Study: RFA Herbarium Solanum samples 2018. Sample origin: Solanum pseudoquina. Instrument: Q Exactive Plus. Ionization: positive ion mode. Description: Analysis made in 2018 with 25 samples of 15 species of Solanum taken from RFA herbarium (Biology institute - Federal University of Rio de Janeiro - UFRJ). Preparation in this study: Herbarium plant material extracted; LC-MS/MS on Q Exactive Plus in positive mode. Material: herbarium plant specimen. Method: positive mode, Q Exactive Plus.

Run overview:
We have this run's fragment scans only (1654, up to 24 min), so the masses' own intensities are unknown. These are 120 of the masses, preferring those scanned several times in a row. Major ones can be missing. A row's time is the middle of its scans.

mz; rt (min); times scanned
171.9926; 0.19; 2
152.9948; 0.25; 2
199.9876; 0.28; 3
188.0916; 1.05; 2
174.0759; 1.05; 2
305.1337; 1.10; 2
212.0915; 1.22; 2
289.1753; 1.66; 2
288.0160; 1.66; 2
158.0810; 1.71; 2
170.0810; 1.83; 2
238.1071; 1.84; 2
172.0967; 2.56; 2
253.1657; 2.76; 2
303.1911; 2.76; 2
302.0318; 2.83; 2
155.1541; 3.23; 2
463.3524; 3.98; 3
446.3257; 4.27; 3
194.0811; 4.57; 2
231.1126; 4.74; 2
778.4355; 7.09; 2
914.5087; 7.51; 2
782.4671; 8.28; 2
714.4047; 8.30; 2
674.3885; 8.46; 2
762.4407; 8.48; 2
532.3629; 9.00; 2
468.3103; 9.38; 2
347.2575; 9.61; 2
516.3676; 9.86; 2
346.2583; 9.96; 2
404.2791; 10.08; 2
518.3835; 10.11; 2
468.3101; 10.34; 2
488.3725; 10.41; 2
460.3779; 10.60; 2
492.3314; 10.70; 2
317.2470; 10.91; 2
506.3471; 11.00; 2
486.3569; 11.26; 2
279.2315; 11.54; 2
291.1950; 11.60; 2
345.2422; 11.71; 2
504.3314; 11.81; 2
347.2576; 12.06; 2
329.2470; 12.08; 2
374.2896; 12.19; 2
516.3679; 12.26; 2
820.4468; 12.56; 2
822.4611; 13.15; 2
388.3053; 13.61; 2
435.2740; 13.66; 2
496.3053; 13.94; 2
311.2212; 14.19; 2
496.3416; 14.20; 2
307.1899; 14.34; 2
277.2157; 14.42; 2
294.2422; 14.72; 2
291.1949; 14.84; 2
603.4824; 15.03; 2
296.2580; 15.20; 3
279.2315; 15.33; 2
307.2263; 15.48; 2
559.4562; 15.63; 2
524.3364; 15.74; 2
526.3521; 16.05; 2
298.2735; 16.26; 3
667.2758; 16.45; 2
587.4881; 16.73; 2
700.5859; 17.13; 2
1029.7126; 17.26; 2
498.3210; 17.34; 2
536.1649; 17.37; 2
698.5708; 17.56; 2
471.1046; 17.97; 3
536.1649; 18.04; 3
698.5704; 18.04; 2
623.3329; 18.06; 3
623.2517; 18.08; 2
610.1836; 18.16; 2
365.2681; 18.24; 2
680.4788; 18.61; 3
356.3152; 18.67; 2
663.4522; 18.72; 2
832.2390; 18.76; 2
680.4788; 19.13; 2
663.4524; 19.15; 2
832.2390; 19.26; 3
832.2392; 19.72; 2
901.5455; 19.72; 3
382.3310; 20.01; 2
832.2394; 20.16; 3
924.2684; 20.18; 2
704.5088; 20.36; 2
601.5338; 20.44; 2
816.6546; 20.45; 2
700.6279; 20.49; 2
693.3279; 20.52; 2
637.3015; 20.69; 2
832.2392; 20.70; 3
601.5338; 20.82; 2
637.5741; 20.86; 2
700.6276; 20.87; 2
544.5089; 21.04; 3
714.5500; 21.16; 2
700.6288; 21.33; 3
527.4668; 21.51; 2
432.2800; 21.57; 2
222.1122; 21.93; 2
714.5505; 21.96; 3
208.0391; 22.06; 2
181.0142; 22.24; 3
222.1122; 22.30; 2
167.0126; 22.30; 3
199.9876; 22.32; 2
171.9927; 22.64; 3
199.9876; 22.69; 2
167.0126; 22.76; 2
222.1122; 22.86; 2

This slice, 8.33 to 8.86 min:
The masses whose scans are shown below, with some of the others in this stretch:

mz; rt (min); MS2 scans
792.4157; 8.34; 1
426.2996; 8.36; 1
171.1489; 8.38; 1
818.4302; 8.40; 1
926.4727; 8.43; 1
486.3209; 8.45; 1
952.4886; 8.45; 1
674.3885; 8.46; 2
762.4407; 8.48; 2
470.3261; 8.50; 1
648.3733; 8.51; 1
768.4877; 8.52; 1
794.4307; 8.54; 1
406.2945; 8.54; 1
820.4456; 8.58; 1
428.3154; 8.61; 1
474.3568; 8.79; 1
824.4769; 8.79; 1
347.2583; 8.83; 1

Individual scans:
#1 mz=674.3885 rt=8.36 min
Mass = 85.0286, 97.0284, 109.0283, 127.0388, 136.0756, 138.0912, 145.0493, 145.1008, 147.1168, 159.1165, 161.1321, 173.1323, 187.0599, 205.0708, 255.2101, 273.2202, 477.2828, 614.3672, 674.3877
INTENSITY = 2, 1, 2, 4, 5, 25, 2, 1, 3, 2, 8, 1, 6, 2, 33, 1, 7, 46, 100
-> Tentative composition C37H56NO10+.
Annotated peaks: 674.3877 precursor; 614.3672 C35H52NO8+ (C2H4O2 lost); 477.2828 C27H41O7+; 255.2101 C19H27+; 205.0708 C8H13O6+; 187.0599 C8H11O5+; 161.1321 C12H17+; 159.1165 C12H15+; 147.1168 C11H15+; 138.0912 C8H12NO+; 136.0756 C8H10NO+; 127.0388 C6H7O3+; 109.0283 C6H5O2+

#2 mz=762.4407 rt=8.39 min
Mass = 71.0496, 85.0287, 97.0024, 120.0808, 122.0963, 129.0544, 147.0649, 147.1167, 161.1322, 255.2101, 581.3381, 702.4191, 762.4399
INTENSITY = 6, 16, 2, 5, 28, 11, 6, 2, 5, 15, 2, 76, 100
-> Losses from the precursor: C2H4O2 to 702.4191. By mass alone: 161.1322 C12H17+, 147.0649 C6H11O4+, 129.0544 C6H9O3+, 122.0963 C8H12N+, 120.0808 C8H10N+, 85.0287 C4H5O2+. Formula: undetermined. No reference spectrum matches.

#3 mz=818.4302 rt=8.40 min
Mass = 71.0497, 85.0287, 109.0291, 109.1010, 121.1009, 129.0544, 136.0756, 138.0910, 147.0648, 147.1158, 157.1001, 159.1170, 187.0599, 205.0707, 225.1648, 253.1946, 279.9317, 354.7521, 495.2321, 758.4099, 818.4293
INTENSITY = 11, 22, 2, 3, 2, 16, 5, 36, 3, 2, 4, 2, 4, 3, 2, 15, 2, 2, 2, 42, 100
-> Losses from the precursor: C2H4O2 to 758.4099. By mass alone: 147.0648 C6H11O4+, 138.0910 C8H12NO+, 136.0756 C8H10NO+, 129.0544 C6H9O3+, 109.1010 C8H13+, 85.0287 C4H5O2+. Formula: undetermined. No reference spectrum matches.

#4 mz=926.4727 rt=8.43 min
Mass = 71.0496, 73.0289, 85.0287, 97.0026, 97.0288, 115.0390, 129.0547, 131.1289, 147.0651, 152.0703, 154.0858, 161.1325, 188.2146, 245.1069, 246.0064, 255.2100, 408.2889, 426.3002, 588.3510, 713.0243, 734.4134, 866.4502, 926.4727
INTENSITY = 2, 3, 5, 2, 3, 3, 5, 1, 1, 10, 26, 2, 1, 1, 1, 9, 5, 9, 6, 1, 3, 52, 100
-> Losses from the precursor: C2H4O2 to 866.4502. By mass alone: 154.0858 C8H12NO2+, 152.0703 C8H10NO2+, 129.0547 C6H9O3+, 115.0390 C5H7O3+, 85.0287 C4H5O2+. Formula: undetermined. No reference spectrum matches.

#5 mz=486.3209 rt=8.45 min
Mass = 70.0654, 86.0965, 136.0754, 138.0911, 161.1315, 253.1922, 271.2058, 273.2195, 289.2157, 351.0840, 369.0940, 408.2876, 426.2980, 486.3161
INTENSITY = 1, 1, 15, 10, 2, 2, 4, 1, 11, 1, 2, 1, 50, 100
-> By mass alone: 138.0911 C8H12NO+, 136.0754 C8H10NO+. Often a marker: 136.0754 (tyrosine immonium); isomers are possible. Formula: undetermined. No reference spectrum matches.

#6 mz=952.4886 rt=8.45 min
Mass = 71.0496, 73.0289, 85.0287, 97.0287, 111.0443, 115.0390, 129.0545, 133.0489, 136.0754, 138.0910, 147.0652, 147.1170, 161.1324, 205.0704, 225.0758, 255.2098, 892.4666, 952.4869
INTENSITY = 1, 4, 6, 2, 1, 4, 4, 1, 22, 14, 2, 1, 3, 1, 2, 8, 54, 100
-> Losses from the precursor: C2H4O2 to 892.4666. By mass alone: 161.1324 C12H17+, 138.0910 C8H12NO+, 136.0754 C8H10NO+, 129.0545 C6H9O3+, 115.0390 C5H7O3+, 85.0287 C4H5O2+. Often a marker: 136.0754 (tyrosine immonium); isomers are possible. Formula: undetermined. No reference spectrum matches.

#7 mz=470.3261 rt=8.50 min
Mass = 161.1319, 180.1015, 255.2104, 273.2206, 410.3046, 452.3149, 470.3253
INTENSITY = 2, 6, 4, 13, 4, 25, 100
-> Ion formula C29H44NO4+; adduct and structure open.
Annotated peaks: 470.3253 precursor; 452.3149 C29H42NO3+ (H2O lost); 410.3046 C27H40NO2+ (C2H4O2 lost); 273.2206 C19H29O+; 255.2104 C19H27+; 180.1015 C10H14NO2+; 161.1319 C12H17+

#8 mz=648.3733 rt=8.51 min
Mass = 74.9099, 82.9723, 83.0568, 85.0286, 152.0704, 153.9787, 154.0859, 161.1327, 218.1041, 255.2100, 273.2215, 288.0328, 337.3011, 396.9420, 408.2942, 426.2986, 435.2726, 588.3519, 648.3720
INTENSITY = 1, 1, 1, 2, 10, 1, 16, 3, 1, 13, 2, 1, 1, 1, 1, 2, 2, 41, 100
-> Tentative composition C35H54NO10+.
Annotated peaks: 648.3720 precursor; 588.3519 C33H50NO8+ (C2H4O2 lost); 435.2726 C25H39O6+; 426.2986 C27H40NO3+; 273.2215 C19H29O+; 255.2100 C19H27+; 161.1327 C12H17+; 154.0859 C8H12NO2+; 152.0704 C8H10NO2+; 85.0286 C4H5O2+

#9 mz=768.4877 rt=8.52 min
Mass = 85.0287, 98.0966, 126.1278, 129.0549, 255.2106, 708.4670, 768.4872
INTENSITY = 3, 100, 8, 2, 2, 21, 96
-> Losses from the precursor: C2H4O2 to 708.4670. By mass alone: 126.1278 C8H16N+, 98.0966 C6H12N+. Formula: undetermined. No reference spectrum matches.

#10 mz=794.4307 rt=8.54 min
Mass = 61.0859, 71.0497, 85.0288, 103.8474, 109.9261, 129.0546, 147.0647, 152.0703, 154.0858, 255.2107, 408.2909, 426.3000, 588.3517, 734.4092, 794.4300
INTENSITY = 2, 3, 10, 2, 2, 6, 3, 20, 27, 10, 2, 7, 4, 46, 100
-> Tentative composition C41H64NO14+. Another ion of the same compound would help confirm this.
Annotated peaks: 794.4300 precursor; 734.4092 C39H60NO12+ (C2H4O2 lost); 588.3517 C33H50NO8+; 426.3000 C27H40NO3+; 255.2107 C19H27+; 154.0858 C8H12NO2+; 152.0703 C8H10NO2+; 147.0647 C6H11O4+; 129.0546 C6H9O3+; 85.0288 C4H5O2+; 71.0497 C4H7O+

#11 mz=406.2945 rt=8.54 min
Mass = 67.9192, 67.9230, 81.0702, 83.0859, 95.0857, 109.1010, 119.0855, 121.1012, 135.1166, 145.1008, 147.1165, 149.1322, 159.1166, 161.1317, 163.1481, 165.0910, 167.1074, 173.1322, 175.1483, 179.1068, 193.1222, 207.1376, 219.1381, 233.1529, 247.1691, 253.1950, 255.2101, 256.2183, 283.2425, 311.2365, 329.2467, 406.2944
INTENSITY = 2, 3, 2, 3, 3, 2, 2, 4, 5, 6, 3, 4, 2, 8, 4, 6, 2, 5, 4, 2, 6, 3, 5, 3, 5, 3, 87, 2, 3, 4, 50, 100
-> Ion formula C24H40NO4+; adduct and structure open. Likely class: Steroids and steroid derivatives.
Structure candidates for C24H36O4 [M+NH4]+, most likely first: CC(=O)OC1CCC2(C)C(=CCC3C2CCC2(C)C(C(C)C(=O)O)CCC32)C1 (0.26); CC(=O)OC1CCC2(C)C(CCC3C2CCC2(C)C3CC3OC(=O)C(C)C32)C1 (in silico) (0.08); C=C1C(CC(=O)O)CC2C3CCC4CC(OC(C)=O)CCC4(C)C3CCC12C (0.03); other (0.63)
Annotated peaks: 406.2944 precursor; 329.2467 C22H33O2+ (C2H7NO2 lost); 311.2365 C22H31O+; 255.2101 C19H27+; 247.1691 C16H23O2+; 219.1381 C14H19O2+; 193.1222 C12H17O2+; 175.1483 C13H19+; 173.1322 C13H17+; 165.0910 C10H13O2+; 163.1481 C12H19+; 161.1317 C12H17+; 149.1322 C11H17+; 145.1008 C11H13+; 135.1166 C10H15+; 121.1012 C9H13+

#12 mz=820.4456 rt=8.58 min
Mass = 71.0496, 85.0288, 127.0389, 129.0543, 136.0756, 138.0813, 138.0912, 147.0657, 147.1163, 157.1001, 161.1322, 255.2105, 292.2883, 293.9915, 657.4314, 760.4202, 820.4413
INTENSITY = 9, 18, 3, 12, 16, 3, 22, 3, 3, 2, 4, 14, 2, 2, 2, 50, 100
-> By mass alone: 161.1322 C12H17+, 147.1163 C11H15+, 138.0912 C8H12NO+, 136.0756 C8H10NO+, 129.0543 C6H9O3+, 127.0389 C6H7O3+, 85.0288 C4H5O2+. Often a marker: 136.0756 (tyrosine immonium); isomers are possible. Formula: undetermined. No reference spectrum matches.

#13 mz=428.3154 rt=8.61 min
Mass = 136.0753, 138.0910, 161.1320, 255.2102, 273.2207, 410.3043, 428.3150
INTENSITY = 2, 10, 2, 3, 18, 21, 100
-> Likely formula C27H41NO3 ([M+H]+, ion C27H42NO3+). Likely class: Steroids and steroid derivatives.
Structure candidates for C27H41NO3 [M+H]+, most likely first: Cc1cnc(C(C)C2C(O)CC3C4CCC5CC(O)CCC5(C)C4CCC32C)c(O)c1 (in silico) (0.17); other (0.83)
Annotated peaks: 428.3150 precursor; 410.3043 C27H40NO2+ (H2O lost); 273.2207 C19H29O+; 255.2102 C19H27+; 161.1320 C12H17+; 138.0910 C8H12NO+; 136.0753 C8H10NO+

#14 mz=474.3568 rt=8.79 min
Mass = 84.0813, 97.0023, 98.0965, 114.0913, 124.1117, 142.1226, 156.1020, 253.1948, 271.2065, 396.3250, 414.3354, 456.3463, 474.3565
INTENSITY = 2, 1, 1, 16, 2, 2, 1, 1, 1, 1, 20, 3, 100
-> Ion formula C29H48NO4+; adduct and structure open. Likely class: Steroids and steroid derivatives.
Annotated peaks: 474.3565 precursor; 456.3463 C29H46NO3+ (H2O lost); 414.3354 C27H44NO2+ (C2H4O2 lost); 396.3250 C27H42NO+ (C2H6O3 lost); 142.1226 C8H16NO+; 124.1117 C8H14N+; 114.0913 C6H12NO+; 98.0965 C6H12N+; 84.0813 C5H10N+

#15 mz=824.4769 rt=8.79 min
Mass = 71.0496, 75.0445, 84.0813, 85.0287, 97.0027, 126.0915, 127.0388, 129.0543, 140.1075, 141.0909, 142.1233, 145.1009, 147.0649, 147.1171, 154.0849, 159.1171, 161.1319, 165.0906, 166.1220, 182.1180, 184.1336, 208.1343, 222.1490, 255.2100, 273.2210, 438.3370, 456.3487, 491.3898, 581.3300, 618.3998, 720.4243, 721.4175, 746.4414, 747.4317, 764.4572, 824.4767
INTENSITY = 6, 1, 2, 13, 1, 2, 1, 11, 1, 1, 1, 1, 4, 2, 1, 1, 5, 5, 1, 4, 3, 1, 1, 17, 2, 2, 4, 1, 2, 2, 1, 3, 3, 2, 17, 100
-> Losses from the precursor: C2H4O2 to 764.4572. By mass alone: 166.1220 C10H16NO+, 161.1319 C12H17+, 147.1171 C11H15+, 147.0649 C6H11O4+, 145.1009 C11H13+, 141.0909 C8H13O2+, 129.0543 C6H9O3+, 127.0388 C6H7O3+, 126.0915 C7H12NO+, 85.0287 C4H5O2+. Formula: undetermined. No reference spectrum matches.

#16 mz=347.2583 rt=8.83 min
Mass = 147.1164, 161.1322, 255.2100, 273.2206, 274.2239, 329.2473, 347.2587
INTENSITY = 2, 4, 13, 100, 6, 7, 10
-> Likely formula C22H34O3 ([M+H]+, ion C22H35O3+).
Structure candidates for C22H34O3 [M+H]+, most likely first: Androstanolone propionate, CCC(=O)OC1CCC2C3CCC4CC(=O)CCC4(C)C3CCC12C (0.12); CCC(=O)OC1CCC2(C)C(CCC3C4CCC(=O)C4(C)CCC32)C1 (0.07); CC1C(=O)OC2CC3C4CCC5CC(O)CCC5(C)C4CCC3(C)C21 (0.05); CCOC(=O)C1(C)CCCC2(C)C3CCC4(C)CC3(CCC12)CC4=O (0.04); other (0.72)
Annotated peaks: 347.2587 precursor; 329.2473 C22H33O2+ (H2O lost); 273.2206 C19H29O+ (C3H6O2 lost); 255.2100 C19H27+ (C3H8O3 lost); 161.1322 C12H17+

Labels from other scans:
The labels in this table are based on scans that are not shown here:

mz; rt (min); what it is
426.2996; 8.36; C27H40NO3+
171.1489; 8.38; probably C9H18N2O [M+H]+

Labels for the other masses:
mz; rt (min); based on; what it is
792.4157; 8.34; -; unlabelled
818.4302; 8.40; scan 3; unlabelled
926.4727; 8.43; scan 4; unlabelled
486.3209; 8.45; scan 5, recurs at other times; unlabelled (perhaps background, or a peak's tail)
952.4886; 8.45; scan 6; unlabelled
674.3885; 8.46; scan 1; tentatively C37H56NO10+
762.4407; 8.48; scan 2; unlabelled
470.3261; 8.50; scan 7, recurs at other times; C29H44NO4+ (perhaps background, or a peak's tail)
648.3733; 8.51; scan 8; tentatively C35H54NO10+
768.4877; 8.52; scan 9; unlabelled
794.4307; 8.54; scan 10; tentatively C41H64NO14+
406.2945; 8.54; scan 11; C24H40NO4+
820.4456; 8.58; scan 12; unlabelled
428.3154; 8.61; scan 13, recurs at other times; probably C27H41NO3 [M+H]+ (perhaps background, or a peak's tail)
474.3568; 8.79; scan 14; C29H48NO4+
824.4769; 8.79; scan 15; unlabelled
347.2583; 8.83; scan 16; probably C22H34O3 [M+H]+